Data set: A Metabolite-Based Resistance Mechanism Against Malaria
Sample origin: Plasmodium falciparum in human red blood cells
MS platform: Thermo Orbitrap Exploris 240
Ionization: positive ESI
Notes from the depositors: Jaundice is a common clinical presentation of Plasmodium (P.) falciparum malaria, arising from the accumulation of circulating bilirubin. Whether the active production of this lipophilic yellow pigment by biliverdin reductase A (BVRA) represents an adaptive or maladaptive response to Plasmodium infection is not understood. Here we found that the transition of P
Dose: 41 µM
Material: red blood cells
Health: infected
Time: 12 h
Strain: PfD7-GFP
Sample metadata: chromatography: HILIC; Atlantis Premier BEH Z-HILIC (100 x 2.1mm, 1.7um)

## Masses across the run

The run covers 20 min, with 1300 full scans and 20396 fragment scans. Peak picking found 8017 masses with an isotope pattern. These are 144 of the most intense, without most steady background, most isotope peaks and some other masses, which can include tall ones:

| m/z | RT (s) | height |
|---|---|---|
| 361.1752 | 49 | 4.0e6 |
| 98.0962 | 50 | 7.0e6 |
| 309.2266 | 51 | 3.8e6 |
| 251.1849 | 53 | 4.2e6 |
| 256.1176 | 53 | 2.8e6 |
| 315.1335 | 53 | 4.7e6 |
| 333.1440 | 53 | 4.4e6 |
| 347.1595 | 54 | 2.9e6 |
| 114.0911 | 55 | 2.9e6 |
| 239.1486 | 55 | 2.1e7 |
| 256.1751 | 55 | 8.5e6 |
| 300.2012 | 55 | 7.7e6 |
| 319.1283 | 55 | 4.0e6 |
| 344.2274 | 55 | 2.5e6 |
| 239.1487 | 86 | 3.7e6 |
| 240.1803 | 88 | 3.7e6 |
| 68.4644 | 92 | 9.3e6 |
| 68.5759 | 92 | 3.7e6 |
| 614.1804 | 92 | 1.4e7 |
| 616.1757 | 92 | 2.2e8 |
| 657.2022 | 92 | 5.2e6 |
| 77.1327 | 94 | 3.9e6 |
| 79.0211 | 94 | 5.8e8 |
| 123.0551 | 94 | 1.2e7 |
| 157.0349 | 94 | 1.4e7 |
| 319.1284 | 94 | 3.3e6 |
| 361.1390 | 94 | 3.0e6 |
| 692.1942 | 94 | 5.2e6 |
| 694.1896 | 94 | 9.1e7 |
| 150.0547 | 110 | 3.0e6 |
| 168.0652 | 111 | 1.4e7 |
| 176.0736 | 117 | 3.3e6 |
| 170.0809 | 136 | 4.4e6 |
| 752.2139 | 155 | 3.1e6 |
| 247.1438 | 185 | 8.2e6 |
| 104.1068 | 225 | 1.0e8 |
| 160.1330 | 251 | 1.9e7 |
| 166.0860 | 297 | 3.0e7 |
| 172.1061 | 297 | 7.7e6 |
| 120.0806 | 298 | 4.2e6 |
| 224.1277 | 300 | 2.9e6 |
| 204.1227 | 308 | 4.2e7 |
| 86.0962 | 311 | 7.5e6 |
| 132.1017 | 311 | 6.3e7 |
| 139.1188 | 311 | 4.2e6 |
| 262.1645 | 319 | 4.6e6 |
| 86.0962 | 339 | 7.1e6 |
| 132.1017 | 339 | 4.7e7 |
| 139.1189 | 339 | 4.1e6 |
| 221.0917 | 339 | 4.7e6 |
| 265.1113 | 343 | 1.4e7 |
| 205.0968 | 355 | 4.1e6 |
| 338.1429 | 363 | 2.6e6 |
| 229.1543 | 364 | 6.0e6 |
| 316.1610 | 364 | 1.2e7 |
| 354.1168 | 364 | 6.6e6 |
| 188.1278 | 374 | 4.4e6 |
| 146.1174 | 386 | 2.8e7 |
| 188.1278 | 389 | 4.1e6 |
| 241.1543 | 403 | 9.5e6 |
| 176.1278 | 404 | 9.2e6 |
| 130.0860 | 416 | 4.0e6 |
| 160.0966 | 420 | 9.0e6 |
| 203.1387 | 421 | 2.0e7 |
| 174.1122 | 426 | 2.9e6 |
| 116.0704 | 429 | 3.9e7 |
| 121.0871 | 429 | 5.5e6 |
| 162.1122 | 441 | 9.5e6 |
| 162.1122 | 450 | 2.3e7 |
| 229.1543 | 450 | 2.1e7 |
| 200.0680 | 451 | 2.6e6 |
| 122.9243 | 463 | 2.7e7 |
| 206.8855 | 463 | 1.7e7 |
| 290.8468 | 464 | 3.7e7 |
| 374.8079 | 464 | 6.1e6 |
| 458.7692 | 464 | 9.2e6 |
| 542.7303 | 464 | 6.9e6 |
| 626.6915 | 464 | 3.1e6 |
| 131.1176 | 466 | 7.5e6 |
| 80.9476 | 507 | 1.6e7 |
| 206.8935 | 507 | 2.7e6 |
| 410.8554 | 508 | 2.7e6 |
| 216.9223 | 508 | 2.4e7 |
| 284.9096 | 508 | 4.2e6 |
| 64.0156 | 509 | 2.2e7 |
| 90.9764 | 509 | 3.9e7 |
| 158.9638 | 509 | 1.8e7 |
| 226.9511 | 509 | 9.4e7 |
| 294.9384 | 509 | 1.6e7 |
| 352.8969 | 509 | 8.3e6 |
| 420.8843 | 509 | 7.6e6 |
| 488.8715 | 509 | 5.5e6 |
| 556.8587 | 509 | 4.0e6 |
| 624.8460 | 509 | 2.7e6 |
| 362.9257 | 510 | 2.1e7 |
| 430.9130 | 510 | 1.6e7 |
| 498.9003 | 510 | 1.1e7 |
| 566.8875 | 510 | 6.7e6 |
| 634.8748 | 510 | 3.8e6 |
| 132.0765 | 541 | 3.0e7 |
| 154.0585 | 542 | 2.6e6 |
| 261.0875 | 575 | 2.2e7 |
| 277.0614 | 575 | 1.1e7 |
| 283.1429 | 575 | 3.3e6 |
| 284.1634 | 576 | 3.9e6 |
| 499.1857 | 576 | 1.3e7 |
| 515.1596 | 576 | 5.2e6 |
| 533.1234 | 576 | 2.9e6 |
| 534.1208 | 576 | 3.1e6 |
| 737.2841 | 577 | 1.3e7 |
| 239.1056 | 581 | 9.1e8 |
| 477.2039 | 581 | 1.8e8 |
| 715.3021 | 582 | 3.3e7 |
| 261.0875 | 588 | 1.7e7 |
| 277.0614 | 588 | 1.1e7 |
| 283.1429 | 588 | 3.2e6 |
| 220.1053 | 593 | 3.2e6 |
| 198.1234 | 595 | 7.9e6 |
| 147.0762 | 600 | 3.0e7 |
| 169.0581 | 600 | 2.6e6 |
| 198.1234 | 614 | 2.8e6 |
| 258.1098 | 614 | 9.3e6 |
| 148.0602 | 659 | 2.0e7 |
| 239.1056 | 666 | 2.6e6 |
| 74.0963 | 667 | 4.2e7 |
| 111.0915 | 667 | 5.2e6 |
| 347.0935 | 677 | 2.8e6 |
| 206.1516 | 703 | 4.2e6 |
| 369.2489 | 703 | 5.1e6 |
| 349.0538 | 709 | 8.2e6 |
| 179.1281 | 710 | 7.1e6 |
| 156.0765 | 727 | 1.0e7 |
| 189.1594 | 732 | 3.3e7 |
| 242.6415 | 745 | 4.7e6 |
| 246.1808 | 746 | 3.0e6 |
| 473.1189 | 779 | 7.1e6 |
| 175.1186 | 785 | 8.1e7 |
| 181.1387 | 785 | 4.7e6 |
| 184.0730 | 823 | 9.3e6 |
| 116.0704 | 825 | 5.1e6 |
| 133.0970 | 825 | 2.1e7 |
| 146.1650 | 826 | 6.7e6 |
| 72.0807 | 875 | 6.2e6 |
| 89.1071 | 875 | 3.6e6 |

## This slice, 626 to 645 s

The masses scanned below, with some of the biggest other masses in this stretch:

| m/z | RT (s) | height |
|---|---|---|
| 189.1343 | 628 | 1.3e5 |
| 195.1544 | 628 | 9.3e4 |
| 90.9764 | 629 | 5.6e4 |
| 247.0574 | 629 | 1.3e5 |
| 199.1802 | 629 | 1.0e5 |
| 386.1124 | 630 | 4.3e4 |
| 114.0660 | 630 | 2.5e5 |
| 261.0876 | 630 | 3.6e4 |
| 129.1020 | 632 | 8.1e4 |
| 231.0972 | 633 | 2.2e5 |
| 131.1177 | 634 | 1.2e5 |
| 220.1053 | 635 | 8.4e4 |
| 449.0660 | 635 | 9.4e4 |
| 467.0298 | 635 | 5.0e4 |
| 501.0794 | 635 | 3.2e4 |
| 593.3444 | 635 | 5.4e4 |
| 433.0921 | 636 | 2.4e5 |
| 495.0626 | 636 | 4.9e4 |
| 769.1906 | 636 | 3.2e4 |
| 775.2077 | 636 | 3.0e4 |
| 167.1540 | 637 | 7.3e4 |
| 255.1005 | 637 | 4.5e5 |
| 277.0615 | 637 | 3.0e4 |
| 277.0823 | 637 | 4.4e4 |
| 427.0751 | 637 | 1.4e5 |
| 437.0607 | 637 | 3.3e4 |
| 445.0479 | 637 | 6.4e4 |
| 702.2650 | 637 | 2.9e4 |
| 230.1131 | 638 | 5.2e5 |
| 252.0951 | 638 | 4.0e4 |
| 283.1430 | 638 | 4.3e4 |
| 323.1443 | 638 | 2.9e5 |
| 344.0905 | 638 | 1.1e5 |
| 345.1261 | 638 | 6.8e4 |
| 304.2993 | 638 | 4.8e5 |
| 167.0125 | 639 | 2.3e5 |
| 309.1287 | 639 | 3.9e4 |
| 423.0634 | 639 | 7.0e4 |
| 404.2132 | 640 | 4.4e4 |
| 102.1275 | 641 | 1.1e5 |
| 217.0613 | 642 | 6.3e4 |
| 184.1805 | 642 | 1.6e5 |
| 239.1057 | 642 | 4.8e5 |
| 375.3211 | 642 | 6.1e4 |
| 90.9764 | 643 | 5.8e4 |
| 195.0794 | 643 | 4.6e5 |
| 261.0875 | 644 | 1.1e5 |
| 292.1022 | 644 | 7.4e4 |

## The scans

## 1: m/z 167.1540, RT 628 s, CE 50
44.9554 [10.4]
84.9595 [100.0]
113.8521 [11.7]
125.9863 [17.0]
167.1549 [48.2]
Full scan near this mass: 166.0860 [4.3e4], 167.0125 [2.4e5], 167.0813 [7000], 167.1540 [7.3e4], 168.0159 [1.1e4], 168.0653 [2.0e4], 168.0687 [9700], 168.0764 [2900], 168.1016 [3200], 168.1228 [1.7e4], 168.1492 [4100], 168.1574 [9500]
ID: Ion formula probably C10H19N2+. Some main peaks are unassigned, so the spectrum may be mixed. The spectrum may be mixed.

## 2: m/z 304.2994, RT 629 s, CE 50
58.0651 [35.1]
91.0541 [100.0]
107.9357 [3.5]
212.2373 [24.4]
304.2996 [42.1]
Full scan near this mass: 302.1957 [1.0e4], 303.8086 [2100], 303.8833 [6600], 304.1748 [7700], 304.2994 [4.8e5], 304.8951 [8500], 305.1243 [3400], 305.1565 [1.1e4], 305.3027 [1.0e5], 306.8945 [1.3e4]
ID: Peaks explained: 91.0541 C7H7+, 58.0651 C3H8N+. Benzododecinium, CCCCCCCCCCCC[N+](C)(C)Cc1ccccc1 or a close isomer (C21H38N, [M]+). Likely class: Benzene and substituted derivatives.

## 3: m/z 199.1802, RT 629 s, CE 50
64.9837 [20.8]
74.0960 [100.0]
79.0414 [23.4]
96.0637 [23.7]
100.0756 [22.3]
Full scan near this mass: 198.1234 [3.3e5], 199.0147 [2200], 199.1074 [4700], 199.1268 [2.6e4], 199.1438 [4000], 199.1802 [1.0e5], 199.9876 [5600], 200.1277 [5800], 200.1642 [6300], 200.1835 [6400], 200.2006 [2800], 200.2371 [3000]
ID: Likely formula C11H22N2O ([M+H]+, ion C11H23N2O+). Likely class: Organic carbonic acids and derivatives.
Candidates for C11H22N2O [M+H]+, with the chance of each: 0.37 3-cyclohexyl-1,1-diethylurea, CCN(CC)C(=O)NC1CCCCC1; 0.63 something else

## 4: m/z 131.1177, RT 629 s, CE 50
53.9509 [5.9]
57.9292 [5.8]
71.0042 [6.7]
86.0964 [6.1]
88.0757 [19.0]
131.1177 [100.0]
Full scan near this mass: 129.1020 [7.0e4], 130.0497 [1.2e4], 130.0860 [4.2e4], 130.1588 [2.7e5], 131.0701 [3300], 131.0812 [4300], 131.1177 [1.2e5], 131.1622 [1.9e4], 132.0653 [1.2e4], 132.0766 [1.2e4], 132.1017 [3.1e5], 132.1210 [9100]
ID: Fragment formulas: 88.0757 C4H10NO+, 86.0964 C5H12N+. Ion formula C6H15N2O+; adduct and structure open. May be an in-source fragment.

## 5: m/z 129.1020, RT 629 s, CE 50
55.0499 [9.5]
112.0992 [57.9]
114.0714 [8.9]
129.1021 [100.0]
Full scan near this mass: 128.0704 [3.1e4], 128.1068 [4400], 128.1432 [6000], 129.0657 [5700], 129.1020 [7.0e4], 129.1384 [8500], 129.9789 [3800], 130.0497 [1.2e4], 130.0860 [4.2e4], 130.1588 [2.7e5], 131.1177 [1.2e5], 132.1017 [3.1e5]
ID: Likely formula C6H12N2O ([M+H]+, ion C6H13N2O+).
Candidates for C6H12N2O [M+H]+, with the chance of each: 0.07 N-(3,4,5,6-tetrahydro-2H-azepin-7-yl)hydroxylamine, ONC1=NCCCCC1; 0.04 1-hydroxy-4,5-dimethyl-2,3-dihydropyrazine, CC1=CN(O)CCN1C; 0.03 1-hydroxy-4,4-dimethylpyrrolidin-2-imine, CC1(C)CC(=N)N(O)C1; 0.86 something else

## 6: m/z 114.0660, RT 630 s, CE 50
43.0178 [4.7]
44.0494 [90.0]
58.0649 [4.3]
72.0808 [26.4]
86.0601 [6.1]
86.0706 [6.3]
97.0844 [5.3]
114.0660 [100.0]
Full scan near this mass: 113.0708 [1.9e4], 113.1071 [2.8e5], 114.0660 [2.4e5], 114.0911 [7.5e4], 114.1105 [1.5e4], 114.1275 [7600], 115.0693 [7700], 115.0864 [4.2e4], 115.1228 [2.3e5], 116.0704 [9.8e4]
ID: Fragment formulas: 86.0706 C3H8N3+, 44.0494 C2H6N+, 43.0178 C2H3O+. [M+H]+ of C4H7N3O, probably Creatinine, CN1CC(=O)NC1=N.
Candidates for C4H7N3O [M+H]+, with the chance of each: 0.87 Creatinine, CN1CC(=O)NC1=N; 0.13 something else

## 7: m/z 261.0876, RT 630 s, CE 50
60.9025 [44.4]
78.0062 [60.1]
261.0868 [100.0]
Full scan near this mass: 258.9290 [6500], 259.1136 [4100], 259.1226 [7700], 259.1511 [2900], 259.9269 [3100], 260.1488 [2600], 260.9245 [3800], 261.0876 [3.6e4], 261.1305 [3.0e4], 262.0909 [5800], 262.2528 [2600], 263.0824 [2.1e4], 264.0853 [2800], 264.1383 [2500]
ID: 4-(2-Hydroxyethyl)-1-piperazineethanesulfonic acid, O=S(=O)(O)CCN1CCN(CCO)CC1; C8H18N2O4S, [M+Na]+. No standard was run. Likely class: Diazinanes. This ion alone may not settle the call.

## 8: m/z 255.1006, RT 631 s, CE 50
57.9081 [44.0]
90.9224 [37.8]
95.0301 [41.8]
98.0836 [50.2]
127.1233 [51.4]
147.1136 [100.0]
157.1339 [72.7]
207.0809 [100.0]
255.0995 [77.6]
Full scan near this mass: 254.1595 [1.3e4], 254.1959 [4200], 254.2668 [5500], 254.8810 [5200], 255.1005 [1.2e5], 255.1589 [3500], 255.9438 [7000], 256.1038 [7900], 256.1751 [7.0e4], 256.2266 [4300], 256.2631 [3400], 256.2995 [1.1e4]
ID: Ion formula probably C8H19N2O5S+. A better scan would help confirm this.

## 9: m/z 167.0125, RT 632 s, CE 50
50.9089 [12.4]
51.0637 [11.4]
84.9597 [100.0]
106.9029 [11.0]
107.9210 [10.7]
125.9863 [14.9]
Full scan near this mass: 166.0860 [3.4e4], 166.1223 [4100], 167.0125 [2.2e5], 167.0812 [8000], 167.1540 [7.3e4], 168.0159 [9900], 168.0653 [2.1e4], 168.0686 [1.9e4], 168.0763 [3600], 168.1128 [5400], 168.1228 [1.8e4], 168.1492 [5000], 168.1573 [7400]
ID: Likely inorganic or metal-containing ion.

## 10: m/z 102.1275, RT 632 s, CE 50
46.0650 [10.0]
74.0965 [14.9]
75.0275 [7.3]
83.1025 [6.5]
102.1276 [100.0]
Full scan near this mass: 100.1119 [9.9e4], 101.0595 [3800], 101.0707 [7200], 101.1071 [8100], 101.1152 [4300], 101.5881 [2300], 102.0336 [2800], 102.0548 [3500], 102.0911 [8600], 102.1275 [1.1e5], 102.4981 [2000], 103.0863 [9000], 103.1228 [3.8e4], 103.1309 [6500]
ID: Tentatively Triethylamine, CCN(CC)CC (C6H15N, [M+H]+).
Candidates for C6H15N [M+H]+, with the chance of each: 0.51 Triethylamine, CCN(CC)CC; 0.06 hexylamine, CCCCCCN; 0.43 something else

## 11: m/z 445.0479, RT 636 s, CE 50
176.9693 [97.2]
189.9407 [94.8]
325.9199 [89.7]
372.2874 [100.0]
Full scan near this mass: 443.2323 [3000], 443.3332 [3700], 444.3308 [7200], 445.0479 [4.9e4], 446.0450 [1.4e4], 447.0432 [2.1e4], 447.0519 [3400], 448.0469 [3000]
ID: Likely inorganic or metal-containing ion.

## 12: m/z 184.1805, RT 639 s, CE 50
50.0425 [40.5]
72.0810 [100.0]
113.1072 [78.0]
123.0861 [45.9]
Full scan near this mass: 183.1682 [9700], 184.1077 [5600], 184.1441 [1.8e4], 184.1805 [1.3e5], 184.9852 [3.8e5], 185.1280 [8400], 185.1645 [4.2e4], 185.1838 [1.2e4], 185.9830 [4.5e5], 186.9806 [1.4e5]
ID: Likely formula C10H21N3 ([M+H]+, ion C10H22N3+).

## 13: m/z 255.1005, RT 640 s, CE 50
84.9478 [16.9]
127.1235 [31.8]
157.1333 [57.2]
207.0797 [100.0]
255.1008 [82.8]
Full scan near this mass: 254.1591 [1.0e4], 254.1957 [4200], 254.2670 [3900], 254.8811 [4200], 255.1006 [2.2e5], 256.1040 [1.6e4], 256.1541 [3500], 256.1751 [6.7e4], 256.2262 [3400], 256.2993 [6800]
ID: Ion formula probably C8H19N2O5S+. A better scan would help confirm this.

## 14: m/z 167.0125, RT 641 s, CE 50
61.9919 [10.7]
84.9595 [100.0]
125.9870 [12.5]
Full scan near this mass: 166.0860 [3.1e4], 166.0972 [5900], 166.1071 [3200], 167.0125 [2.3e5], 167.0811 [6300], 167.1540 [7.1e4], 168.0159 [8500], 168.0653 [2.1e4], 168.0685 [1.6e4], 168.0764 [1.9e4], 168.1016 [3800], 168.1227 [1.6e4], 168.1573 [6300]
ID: Likely inorganic or metal-containing ion. A better scan would help confirm this.

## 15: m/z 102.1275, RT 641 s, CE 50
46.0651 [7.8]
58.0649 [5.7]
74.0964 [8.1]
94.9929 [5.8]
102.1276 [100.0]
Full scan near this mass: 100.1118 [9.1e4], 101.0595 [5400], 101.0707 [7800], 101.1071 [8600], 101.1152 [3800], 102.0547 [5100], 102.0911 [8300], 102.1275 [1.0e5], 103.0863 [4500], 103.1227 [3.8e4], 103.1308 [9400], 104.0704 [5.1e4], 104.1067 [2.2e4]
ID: Fragments: 74.0964 C4H12N+, 46.0651 C2H8N+. Likely formula C6H15N ([M+H]+, ion C6H16N+). Likely class: Organonitrogen compounds.
Candidates for C6H15N [M+H]+, with the chance of each: 0.41 Triethylamine, CCN(CC)CC; 0.22 hexylamine, CCCCCCN; 0.07 methanidyl(pentan-2-yl)azanium, [CH2-][NH2+]C(C)CCC; 0.30 something else

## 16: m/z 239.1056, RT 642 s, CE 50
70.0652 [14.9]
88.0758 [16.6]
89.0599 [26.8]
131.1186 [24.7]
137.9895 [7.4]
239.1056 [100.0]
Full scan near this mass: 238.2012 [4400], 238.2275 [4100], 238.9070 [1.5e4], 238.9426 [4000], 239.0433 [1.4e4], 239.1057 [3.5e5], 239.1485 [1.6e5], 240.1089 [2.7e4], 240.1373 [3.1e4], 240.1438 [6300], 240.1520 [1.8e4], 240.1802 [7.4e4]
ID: Assigned product ions: 131.1186 C6H15N2O+, 89.0599 C4H9O2+. [M+H]+ of C8H18N2O4S, probably 4-(2-Hydroxyethyl)-1-piperazineethanesulfonic acid, O=S(=O)(O)CCN1CCN(CCO)CC1. Likely class: Diazinanes.
Candidates for C8H18N2O4S [M+H]+, with the chance of each: 0.85 4-(2-Hydroxyethyl)-1-piperazineethanesulfonic acid, O=S(=O)(O)CCN1CCN(CCO)CC1; 0.15 something else

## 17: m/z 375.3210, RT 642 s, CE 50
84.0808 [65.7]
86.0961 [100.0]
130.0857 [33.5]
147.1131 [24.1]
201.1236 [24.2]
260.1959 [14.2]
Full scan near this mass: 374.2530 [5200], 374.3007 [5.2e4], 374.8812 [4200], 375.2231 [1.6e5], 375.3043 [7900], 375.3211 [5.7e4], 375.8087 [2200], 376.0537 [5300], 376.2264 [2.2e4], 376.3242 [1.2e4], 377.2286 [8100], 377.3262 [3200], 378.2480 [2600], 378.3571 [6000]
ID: Ion formula probably C20H43N2O4+. A better scan would help confirm this. The spectrum may be mixed.

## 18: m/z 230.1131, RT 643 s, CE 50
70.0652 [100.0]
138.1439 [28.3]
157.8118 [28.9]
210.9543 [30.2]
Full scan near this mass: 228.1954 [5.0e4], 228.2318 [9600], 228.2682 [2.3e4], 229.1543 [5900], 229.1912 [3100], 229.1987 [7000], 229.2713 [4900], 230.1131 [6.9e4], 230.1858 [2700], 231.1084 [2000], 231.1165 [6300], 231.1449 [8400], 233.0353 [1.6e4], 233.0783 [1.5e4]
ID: Ion formula probably C9H16N3O4+. Likely class: Carboxylic acids and derivatives.
Candidates for C9H15N3O4 [M+H]+, with the chance of each: 0.12 Pro-Gly-Gly, O=C(O)CNC(=O)CNC(=O)C1CCCN1; 0.88 something else

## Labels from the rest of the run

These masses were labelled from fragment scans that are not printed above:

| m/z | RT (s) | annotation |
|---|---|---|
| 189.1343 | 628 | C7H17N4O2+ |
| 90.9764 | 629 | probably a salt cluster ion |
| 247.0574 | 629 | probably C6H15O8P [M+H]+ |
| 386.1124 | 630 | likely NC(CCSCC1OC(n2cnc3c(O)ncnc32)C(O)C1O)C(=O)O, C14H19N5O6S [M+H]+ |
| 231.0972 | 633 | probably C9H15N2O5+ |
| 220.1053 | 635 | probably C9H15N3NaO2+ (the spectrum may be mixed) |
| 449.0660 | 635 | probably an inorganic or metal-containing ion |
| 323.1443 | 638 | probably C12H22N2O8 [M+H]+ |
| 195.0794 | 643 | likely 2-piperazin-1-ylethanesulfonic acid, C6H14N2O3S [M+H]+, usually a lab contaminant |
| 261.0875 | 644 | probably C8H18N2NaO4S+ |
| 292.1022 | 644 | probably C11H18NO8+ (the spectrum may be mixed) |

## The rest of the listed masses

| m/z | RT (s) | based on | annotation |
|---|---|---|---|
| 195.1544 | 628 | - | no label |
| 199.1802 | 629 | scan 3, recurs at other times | probably C11H22N2O [M+H]+ (perhaps background, or a peak's tail) |
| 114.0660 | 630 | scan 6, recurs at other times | likely Creatinine, C4H7N3O [M+H]+ (perhaps background, or a peak's tail) |
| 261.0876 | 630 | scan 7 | likely 4-(2-Hydroxyethyl)-1-piperazineethanesulfonic acid, C8H18N2O4S [M+Na]+, usually a lab contaminant |
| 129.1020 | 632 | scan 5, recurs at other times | probably C6H12N2O [M+H]+ (perhaps background, or a peak's tail) |
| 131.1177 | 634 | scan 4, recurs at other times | C6H15N2O+ (perhaps background, or a peak's tail) |
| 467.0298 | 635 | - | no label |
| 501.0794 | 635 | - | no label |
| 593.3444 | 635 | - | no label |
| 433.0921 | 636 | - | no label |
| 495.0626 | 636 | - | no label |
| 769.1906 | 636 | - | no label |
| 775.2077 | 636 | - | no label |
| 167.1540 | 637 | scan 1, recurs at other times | tentatively C10H19N2+ (the spectrum may be mixed) (perhaps background, or a peak's tail) |
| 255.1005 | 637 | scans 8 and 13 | tentatively C8H19N2O5S+ |
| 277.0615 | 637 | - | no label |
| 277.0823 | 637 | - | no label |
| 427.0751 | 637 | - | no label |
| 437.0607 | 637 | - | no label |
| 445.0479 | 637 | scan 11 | probably an inorganic or metal-containing ion |
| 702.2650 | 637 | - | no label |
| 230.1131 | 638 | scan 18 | tentatively C9H16N3O4+ |
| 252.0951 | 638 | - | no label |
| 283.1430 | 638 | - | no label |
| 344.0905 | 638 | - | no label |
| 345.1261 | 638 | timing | probably [M+Na]+ of the molecule that gives 323.1443 (C12H22N2O8) |
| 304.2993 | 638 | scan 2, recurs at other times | Benzododecinium or an isomer, C21H38N [M]+, usually a lab contaminant (perhaps background, or a peak's tail) |
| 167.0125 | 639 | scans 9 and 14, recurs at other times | probably an inorganic or metal-containing ion (perhaps background, or a peak's tail) |
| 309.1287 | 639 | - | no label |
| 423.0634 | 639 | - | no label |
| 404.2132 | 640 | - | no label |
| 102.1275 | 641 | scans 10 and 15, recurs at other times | tentatively Triethylamine, C6H15N [M+H]+, usually a lab contaminant (perhaps background, or a peak's tail) |
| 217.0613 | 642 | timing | probably [M+Na]+ of the molecule that gives 195.0794 (likely 2-piperazin-1-ylethanesulfonic acid), usually a lab contaminant |
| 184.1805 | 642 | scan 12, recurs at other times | probably C10H21N3 [M+H]+ (perhaps background, or a peak's tail) |
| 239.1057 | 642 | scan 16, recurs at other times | likely 4-(2-Hydroxyethyl)-1-piperazineethanesulfonic acid, C8H18N2O4S [M+H]+, usually a lab contaminant (perhaps background, or a peak's tail) |
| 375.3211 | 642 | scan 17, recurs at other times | tentatively C20H43N2O4+ (the spectrum may be mixed) (perhaps background, or a peak's tail) |
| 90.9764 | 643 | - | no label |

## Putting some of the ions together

- At 638 s, 2 masses probably come from one molecule, C12H22N2O8: 323.1443 [M+H]+ and 345.1261 [M+Na]+.
- At 643 s, 2 masses probably come from one molecule, likely 2-piperazin-1-ylethanesulfonic acid (C6H14N2O3S), usually a lab contaminant: 195.0794 [M+H]+ and 217.0613 [M+Na]+.